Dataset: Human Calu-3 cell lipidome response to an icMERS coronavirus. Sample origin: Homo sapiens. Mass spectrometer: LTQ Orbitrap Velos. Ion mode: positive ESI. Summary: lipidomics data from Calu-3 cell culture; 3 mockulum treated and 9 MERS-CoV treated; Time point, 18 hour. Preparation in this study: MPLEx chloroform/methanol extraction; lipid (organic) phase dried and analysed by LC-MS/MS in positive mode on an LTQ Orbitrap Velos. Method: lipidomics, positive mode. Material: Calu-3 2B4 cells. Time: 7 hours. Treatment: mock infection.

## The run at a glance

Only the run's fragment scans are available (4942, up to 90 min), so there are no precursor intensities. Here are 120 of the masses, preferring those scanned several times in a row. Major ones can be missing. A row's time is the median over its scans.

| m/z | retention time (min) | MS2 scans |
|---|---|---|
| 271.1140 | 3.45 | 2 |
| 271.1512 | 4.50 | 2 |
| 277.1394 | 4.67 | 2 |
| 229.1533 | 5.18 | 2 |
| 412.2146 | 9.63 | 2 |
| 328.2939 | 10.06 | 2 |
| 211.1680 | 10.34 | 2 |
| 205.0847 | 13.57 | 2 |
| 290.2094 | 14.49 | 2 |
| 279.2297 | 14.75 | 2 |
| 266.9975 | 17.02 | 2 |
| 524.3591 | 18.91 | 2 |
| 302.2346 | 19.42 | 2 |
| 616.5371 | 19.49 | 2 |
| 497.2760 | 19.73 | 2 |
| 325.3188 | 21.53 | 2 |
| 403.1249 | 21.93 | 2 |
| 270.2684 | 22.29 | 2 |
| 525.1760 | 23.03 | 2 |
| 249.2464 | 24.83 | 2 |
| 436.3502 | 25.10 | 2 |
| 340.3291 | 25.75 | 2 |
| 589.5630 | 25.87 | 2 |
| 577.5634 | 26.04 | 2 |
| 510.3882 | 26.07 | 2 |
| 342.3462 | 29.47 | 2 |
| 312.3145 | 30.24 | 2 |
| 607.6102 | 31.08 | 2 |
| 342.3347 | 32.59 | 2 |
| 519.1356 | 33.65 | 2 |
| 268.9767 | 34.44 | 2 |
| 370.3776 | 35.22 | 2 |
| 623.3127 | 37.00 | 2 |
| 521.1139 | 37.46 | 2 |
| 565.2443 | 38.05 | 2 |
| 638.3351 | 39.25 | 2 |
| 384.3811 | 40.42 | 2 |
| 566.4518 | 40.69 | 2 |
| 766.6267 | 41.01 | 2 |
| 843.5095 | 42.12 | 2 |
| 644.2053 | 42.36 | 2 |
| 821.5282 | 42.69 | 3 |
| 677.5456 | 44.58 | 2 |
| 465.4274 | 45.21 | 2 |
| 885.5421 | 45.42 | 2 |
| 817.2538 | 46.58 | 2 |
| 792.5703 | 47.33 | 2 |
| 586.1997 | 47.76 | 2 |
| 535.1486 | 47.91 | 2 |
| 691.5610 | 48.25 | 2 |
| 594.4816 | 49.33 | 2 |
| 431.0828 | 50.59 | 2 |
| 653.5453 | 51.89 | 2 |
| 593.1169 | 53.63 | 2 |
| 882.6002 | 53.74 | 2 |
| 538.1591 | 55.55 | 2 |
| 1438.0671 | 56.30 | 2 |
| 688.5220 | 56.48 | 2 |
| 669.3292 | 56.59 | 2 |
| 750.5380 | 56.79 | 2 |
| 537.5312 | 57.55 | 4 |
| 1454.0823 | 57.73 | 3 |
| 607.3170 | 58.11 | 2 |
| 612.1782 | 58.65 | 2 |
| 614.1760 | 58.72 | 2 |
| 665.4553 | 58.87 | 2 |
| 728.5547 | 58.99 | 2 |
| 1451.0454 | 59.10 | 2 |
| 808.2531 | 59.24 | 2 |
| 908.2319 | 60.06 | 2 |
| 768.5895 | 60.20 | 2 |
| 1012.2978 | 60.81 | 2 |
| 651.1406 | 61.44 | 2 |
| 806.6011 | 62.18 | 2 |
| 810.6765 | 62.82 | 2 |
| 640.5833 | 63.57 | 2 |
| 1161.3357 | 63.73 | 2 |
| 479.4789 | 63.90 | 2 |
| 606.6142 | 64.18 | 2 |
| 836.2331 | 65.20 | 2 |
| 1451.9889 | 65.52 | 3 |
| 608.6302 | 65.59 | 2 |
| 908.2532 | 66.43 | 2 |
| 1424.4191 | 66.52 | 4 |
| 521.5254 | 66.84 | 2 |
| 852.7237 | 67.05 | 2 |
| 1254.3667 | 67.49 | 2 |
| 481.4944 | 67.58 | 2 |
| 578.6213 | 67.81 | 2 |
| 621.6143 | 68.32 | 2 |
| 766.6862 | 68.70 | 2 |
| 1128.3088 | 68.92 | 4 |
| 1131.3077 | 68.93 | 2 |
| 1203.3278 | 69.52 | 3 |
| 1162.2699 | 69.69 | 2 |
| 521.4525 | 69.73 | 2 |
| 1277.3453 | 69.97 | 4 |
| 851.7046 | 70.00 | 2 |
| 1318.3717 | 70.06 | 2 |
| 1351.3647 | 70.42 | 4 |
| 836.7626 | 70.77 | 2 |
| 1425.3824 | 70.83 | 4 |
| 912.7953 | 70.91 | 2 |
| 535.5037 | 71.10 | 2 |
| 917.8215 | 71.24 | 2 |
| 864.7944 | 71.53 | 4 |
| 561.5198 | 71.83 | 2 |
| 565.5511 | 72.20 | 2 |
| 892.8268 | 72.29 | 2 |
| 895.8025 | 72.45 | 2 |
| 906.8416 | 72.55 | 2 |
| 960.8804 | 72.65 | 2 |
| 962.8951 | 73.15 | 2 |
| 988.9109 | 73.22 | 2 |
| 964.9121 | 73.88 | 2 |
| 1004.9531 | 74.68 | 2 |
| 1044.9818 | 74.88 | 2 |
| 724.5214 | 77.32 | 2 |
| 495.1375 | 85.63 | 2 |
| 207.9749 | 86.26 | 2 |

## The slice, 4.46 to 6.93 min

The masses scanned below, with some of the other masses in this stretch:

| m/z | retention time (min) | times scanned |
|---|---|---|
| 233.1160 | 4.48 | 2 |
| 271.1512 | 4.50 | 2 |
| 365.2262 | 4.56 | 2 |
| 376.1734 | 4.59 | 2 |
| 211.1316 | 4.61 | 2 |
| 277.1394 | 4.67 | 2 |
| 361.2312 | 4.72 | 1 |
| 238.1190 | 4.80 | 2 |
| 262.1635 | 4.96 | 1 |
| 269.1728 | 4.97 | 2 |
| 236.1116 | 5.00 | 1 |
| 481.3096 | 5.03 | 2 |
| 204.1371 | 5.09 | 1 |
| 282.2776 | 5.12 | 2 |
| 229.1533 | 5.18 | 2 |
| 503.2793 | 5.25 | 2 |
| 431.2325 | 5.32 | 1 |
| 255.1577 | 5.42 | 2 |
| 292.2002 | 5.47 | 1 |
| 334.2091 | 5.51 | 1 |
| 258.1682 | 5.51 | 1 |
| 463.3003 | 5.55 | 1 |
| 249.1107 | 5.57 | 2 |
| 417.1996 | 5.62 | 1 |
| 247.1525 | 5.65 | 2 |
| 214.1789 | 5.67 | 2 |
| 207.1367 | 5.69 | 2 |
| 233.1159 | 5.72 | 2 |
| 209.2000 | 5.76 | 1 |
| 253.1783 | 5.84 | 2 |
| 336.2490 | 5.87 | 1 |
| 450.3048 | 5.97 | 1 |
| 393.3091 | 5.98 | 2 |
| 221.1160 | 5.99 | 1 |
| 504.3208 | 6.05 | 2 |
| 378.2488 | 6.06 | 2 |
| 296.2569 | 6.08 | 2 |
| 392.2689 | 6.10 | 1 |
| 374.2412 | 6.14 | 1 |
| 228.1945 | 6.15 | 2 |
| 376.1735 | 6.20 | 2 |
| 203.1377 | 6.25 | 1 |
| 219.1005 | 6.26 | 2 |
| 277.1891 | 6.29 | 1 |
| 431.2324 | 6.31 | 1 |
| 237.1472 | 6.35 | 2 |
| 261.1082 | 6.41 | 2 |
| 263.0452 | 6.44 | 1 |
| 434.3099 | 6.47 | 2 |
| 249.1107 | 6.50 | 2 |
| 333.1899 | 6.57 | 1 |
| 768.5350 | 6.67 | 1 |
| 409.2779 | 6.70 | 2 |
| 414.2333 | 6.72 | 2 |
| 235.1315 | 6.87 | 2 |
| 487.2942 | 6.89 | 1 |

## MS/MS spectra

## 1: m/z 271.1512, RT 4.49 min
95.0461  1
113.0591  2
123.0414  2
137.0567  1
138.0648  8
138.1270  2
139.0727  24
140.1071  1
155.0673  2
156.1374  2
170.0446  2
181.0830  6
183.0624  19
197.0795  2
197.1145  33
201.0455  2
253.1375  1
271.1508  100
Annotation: Unknown.

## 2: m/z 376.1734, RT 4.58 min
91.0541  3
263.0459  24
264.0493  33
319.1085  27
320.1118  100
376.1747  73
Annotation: Neutral losses: C4H8 to 320.1118. Formula candidates: C20H26NO6+ 0.56. If C20H26NO6+: assigned ions: 320.1118 C16H18NO6+, 264.0493 C12H10NO6+.

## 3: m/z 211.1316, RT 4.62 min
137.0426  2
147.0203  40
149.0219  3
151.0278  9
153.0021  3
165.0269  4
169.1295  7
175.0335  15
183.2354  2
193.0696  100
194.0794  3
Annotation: The ion is C12H19O3+. This scan alone may not settle the call. Some main peaks are unassigned, so the spectrum may be mixed.

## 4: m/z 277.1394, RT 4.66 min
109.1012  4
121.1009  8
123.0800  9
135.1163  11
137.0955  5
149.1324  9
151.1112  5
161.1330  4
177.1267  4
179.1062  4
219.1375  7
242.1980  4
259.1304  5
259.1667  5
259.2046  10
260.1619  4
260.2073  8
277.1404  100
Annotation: Best ion formula, uncertain: C14H22NaO4+. This scan alone may not settle the call.
Peak assignments:
277.1404 precursor
259.1304 C14H20NaO3+ (H2O lost)
219.1375 C14H19O2+
179.1062 C11H15O2+ (C3H7NaO2 lost)
177.1267 C12H17O+
161.1330 C12H17+
151.1112 C10H15O+
149.1324 C11H17+
137.0955 C9H13O+
135.1163 C10H15+
123.0800 C8H11O+
121.1009 C9H13+
109.1012 C8H13+

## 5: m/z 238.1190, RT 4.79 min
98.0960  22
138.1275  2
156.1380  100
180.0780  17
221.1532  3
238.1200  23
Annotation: Small ions: 156.1380 C9H18NO+, 98.0960 C6H12N+. Formula candidates: C9H21NO4P+ 0.29.

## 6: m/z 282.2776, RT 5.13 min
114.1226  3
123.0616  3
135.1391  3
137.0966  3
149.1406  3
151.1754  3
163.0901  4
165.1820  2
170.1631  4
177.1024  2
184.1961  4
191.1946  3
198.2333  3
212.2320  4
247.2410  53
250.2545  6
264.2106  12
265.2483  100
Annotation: The ion is C18H36NO+.

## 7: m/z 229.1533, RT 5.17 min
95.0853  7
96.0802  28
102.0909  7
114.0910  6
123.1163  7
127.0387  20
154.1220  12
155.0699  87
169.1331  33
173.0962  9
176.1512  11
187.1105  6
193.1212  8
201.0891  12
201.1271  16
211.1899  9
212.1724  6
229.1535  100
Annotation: The ion is C11H21N2O3+. This scan alone may not settle the call.
Peak assignments:
229.1535 precursor
169.1331 C9H17N2O+ (C2H4O2 lost)
155.0699 C8H11O3+ (C3H10N2 lost)
154.1220 C9H16NO+ (C2H5NO2 lost)
127.0387 C6H7O3+
123.1163 C9H15+
114.0910 C6H12NO+
102.0909 C5H12NO+
96.0802 C6H10N+
95.0853 C7H11+

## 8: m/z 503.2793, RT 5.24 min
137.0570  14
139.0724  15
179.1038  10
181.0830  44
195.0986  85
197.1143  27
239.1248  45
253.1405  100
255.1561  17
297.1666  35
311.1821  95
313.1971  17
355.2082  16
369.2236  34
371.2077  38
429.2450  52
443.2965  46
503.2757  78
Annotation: Formula candidates: C23H44NaO10+ 0.21.

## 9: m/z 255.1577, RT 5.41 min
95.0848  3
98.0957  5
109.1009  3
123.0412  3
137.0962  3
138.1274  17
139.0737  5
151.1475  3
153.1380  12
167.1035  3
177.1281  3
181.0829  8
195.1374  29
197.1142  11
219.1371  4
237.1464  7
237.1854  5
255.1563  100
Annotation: Neutral losses: 2 H2O to 219.1371, C2H4O2 to 195.1374. Small ions: 153.1380 C9H17N2+, 151.1475 C11H19+, 138.1274 C9H16N+, 137.0962 C9H13O+, 109.1009 C8H13+, 98.0957 C6H12N+, 95.0848 C7H11+.

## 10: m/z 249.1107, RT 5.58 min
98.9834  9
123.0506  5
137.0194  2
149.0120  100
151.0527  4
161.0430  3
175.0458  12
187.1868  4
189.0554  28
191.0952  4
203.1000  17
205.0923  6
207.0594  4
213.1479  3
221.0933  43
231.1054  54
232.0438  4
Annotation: The ion is C14H17O4+. This scan alone may not settle the call. Some main peaks are unassigned, so the spectrum may be mixed.

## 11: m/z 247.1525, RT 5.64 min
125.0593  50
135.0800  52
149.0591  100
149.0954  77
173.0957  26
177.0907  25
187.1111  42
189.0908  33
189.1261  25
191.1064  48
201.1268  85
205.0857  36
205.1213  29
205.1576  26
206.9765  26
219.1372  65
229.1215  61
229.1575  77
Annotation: Not annotated.

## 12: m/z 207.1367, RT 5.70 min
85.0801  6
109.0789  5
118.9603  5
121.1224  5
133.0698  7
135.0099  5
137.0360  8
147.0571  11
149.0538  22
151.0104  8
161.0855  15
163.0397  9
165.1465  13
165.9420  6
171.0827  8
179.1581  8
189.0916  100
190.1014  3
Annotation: The ion is C13H19O2+. This scan alone may not settle the call. Some main peaks are unassigned, so the spectrum may be mixed.

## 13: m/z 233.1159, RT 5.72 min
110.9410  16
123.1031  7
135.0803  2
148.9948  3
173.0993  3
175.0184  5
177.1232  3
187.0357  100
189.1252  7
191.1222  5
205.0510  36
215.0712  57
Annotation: The ion is C14H17O3+. This scan alone may not settle the call. Some main peaks are unassigned, so the spectrum may be mixed.

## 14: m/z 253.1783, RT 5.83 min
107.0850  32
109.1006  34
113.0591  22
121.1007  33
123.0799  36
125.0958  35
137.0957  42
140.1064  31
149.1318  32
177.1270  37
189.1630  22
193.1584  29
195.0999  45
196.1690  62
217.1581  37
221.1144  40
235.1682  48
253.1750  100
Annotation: Likely formula C15H24O3 ([M+H]+, ion C15H25O3+).
Peak assignments:
235.1682 C15H23O2+ (H2O lost)
217.1581 C15H21O+ (2 H2O lost)
193.1584 C13H21O+ (C2H4O2 lost)
189.1630 C14H21+ (CH2O2 + H2O lost)
177.1270 C12H17O+ (C3H8O2 lost)
149.1318 C11H17+
137.0957 C9H13O+
125.0958 C8H13O+
123.0799 C8H11O+
121.1007 C9H13+
113.0591 C6H9O2+
109.1006 C8H13+
107.0850 C8H11+

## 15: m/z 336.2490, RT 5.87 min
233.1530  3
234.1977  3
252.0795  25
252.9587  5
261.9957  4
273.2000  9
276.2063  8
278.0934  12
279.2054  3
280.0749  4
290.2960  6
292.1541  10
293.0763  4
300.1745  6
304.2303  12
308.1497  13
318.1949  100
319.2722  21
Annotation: Best ion formula, uncertain: C18H35NNaO3+. Some main peaks are unassigned, so the spectrum may be mixed.

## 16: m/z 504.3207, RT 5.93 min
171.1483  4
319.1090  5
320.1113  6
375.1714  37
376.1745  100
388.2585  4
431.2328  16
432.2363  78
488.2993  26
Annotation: Best ion formula, uncertain: C29H47NO4P+. Another ion of the same compound would help confirm this. Some main peaks are unassigned, so the spectrum may be mixed.

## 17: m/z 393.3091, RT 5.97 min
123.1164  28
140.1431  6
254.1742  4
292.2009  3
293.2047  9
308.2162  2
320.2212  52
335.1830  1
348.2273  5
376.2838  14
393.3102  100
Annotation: Best ion formula, uncertain: C23H41N2O3+. This scan alone may not settle the call.
Peak assignments:
393.3102 precursor
376.2838 C23H38NO3+ (NH3 lost)
320.2212 C19H30NO3+ (C4H11N lost)
254.1742 C14H24NO3+
140.1431 C9H18N+
123.1164 C9H15+

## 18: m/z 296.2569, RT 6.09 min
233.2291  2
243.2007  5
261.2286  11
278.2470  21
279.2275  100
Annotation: The ion is C18H34NO2+.

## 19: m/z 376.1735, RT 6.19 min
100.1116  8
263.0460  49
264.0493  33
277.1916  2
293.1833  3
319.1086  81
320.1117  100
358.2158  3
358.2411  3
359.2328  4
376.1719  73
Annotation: Best ion formula, uncertain: C20H26NO6+. This scan alone may not settle the call.
Peak assignments:
376.1719 precursor
320.1117 C16H18NO6+ (C4H8 lost)
264.0493 C12H10NO6+

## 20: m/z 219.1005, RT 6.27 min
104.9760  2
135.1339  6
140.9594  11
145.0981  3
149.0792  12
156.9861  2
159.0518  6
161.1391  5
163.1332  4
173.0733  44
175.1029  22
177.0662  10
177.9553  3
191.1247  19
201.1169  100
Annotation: The ion is C13H15O3+. This scan alone may not settle the call. Some main peaks are unassigned, so the spectrum may be mixed.

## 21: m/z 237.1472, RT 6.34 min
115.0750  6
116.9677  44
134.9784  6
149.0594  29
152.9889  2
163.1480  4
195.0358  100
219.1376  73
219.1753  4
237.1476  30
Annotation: Likely formula C14H20O3 ([M+H]+, ion C14H21O3+).

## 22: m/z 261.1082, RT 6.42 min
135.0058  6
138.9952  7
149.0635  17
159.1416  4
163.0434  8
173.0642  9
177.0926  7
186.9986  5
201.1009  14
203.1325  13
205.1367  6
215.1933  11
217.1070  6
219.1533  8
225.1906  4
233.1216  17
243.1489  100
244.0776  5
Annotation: Best ion formula, uncertain: C13H18NaO4+. This scan alone may not settle the call. Some main peaks are unassigned, so the spectrum may be mixed.

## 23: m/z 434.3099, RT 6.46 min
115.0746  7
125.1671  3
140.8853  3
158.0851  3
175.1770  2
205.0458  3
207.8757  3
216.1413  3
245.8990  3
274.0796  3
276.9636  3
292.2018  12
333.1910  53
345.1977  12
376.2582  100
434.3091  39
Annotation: Unassigned.

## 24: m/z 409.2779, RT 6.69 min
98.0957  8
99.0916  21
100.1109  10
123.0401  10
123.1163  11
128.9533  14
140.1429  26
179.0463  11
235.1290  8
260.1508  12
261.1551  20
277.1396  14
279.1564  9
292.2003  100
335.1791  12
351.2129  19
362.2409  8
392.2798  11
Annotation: Small ions: 140.1429 C9H18N+, 123.1163 C9H15+, 99.0916 C5H11N2+, 98.0957 C6H12N+. Formula candidates: C21H37N4O4+ 0.14.

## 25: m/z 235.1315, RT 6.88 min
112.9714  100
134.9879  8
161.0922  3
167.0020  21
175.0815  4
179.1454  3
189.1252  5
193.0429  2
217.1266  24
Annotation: The ion is C14H19O3+. This scan alone may not settle the call. Some main peaks are unassigned, so the spectrum may be mixed.

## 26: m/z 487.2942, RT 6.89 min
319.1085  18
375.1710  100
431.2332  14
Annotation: Tentatively CC(C)(C)c1cc2c(c(C(C)(C)C)c1)OP(=O)(O)Oc1c(cc(C(C)(C)C)cc1C(C)(C)C)C2 (C29H43O4P, [M+H]+). Likely class: Organic phosphoric acids and derivatives.
Peak assignments:
431.2332 C25H36O4P+ (C4H8 lost)
375.1710 C21H28O4P+
319.1085 C17H20O4P+
Chance of each structure for C29H43O4P [M+H]+:
CC(C)(C)c1cc2c(c(C(C)(C)C)c1)OP(=O)(O)Oc1c(cc(C(C)(C)C)cc1C(C)(C)C)C2 0.54
CC(C)(C)c1ccc2c(C(C)(C)C)c1Cc1c(C(C)(C)C)ccc(c1C(C)(C)C)OP(=O)(O)O2 0.04
COP1(=O)Oc2c(cc(C(C)(C)C)cc2C(C)(C)C)-c2cc(C(C)(C)C)cc(C(C)(C)C)c2O1 0.04
CC(C)(C)c1cc2c(c(C(C)(C)C)c1)Cc1c(cc(C(C)(C)C)cc1C(C)(C)C)OP(=O)(O)O2 0.04
other 0.34

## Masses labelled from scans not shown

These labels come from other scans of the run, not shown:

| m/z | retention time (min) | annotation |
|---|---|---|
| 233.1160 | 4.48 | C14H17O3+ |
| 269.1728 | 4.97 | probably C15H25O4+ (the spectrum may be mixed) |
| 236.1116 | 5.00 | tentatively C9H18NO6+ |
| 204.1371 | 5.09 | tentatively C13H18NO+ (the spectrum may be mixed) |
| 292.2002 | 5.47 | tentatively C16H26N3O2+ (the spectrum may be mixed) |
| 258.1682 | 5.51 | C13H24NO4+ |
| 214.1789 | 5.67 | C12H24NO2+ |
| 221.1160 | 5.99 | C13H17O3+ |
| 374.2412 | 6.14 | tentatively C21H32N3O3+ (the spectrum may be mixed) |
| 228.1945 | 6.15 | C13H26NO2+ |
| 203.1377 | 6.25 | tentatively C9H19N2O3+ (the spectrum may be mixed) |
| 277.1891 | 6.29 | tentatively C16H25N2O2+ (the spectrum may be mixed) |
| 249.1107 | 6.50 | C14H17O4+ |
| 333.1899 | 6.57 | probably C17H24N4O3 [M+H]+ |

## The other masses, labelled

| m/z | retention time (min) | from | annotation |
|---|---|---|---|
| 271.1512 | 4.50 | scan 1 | unassigned |
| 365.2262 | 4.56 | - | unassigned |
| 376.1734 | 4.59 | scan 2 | unassigned |
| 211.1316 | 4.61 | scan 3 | probably C12H19O3+ (the spectrum may be mixed) |
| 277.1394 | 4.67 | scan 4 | tentatively C14H22NaO4+ |
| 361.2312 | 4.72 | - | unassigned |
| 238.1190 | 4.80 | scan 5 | unassigned |
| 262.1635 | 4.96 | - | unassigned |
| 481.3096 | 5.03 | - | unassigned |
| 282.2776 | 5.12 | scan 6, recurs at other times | probably C18H36NO+ (perhaps background, or a peak's tail) |
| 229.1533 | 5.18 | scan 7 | probably C11H21N2O3+ |
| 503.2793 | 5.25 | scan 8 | unassigned |
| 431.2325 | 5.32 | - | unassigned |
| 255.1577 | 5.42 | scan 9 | unassigned |
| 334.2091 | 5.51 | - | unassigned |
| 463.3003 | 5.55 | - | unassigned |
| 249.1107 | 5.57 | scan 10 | probably C14H17O4+ (the spectrum may be mixed) |
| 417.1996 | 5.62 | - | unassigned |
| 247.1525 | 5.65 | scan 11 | unassigned |
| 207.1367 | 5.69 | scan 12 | probably C13H19O2+ (the spectrum may be mixed) |
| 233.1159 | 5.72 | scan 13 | probably C14H17O3+ (the spectrum may be mixed) |
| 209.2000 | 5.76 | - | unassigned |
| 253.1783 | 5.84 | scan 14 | probably C15H24O3 [M+H]+ |
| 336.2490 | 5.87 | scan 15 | tentatively C18H35NNaO3+ (the spectrum may be mixed) |
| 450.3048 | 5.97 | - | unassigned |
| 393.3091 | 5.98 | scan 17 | tentatively C23H41N2O3+ |
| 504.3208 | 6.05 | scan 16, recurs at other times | tentatively C29H47NO4P+ (the spectrum may be mixed) (perhaps background, or a peak's tail) |
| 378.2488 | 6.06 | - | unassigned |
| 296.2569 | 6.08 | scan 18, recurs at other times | probably C18H34NO2+ (perhaps background, or a peak's tail) |
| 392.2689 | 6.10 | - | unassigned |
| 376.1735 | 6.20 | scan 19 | tentatively C20H26NO6+ |
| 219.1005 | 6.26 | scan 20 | probably C13H15O3+ (the spectrum may be mixed) |
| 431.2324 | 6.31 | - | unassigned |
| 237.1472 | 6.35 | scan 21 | probably C14H20O3 [M+H]+ |
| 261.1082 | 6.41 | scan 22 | tentatively C13H18NaO4+ (the spectrum may be mixed) |
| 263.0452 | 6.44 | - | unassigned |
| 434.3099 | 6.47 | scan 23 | unassigned |
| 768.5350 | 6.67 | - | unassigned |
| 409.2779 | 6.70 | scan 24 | unassigned |
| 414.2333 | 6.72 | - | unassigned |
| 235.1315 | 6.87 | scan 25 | probably C14H19O3+ (the spectrum may be mixed) |
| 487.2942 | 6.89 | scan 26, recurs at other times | tentatively CC(C)(C)c1cc2c(c(C(C)(C)C)c1)OP(=O)(O)Oc1c(cc(C(C)(C)C)cc1C(C)(C)C)C2, C29H43O4P [M+H]+, usually a lab contaminant (perhaps background, or a peak's tail) |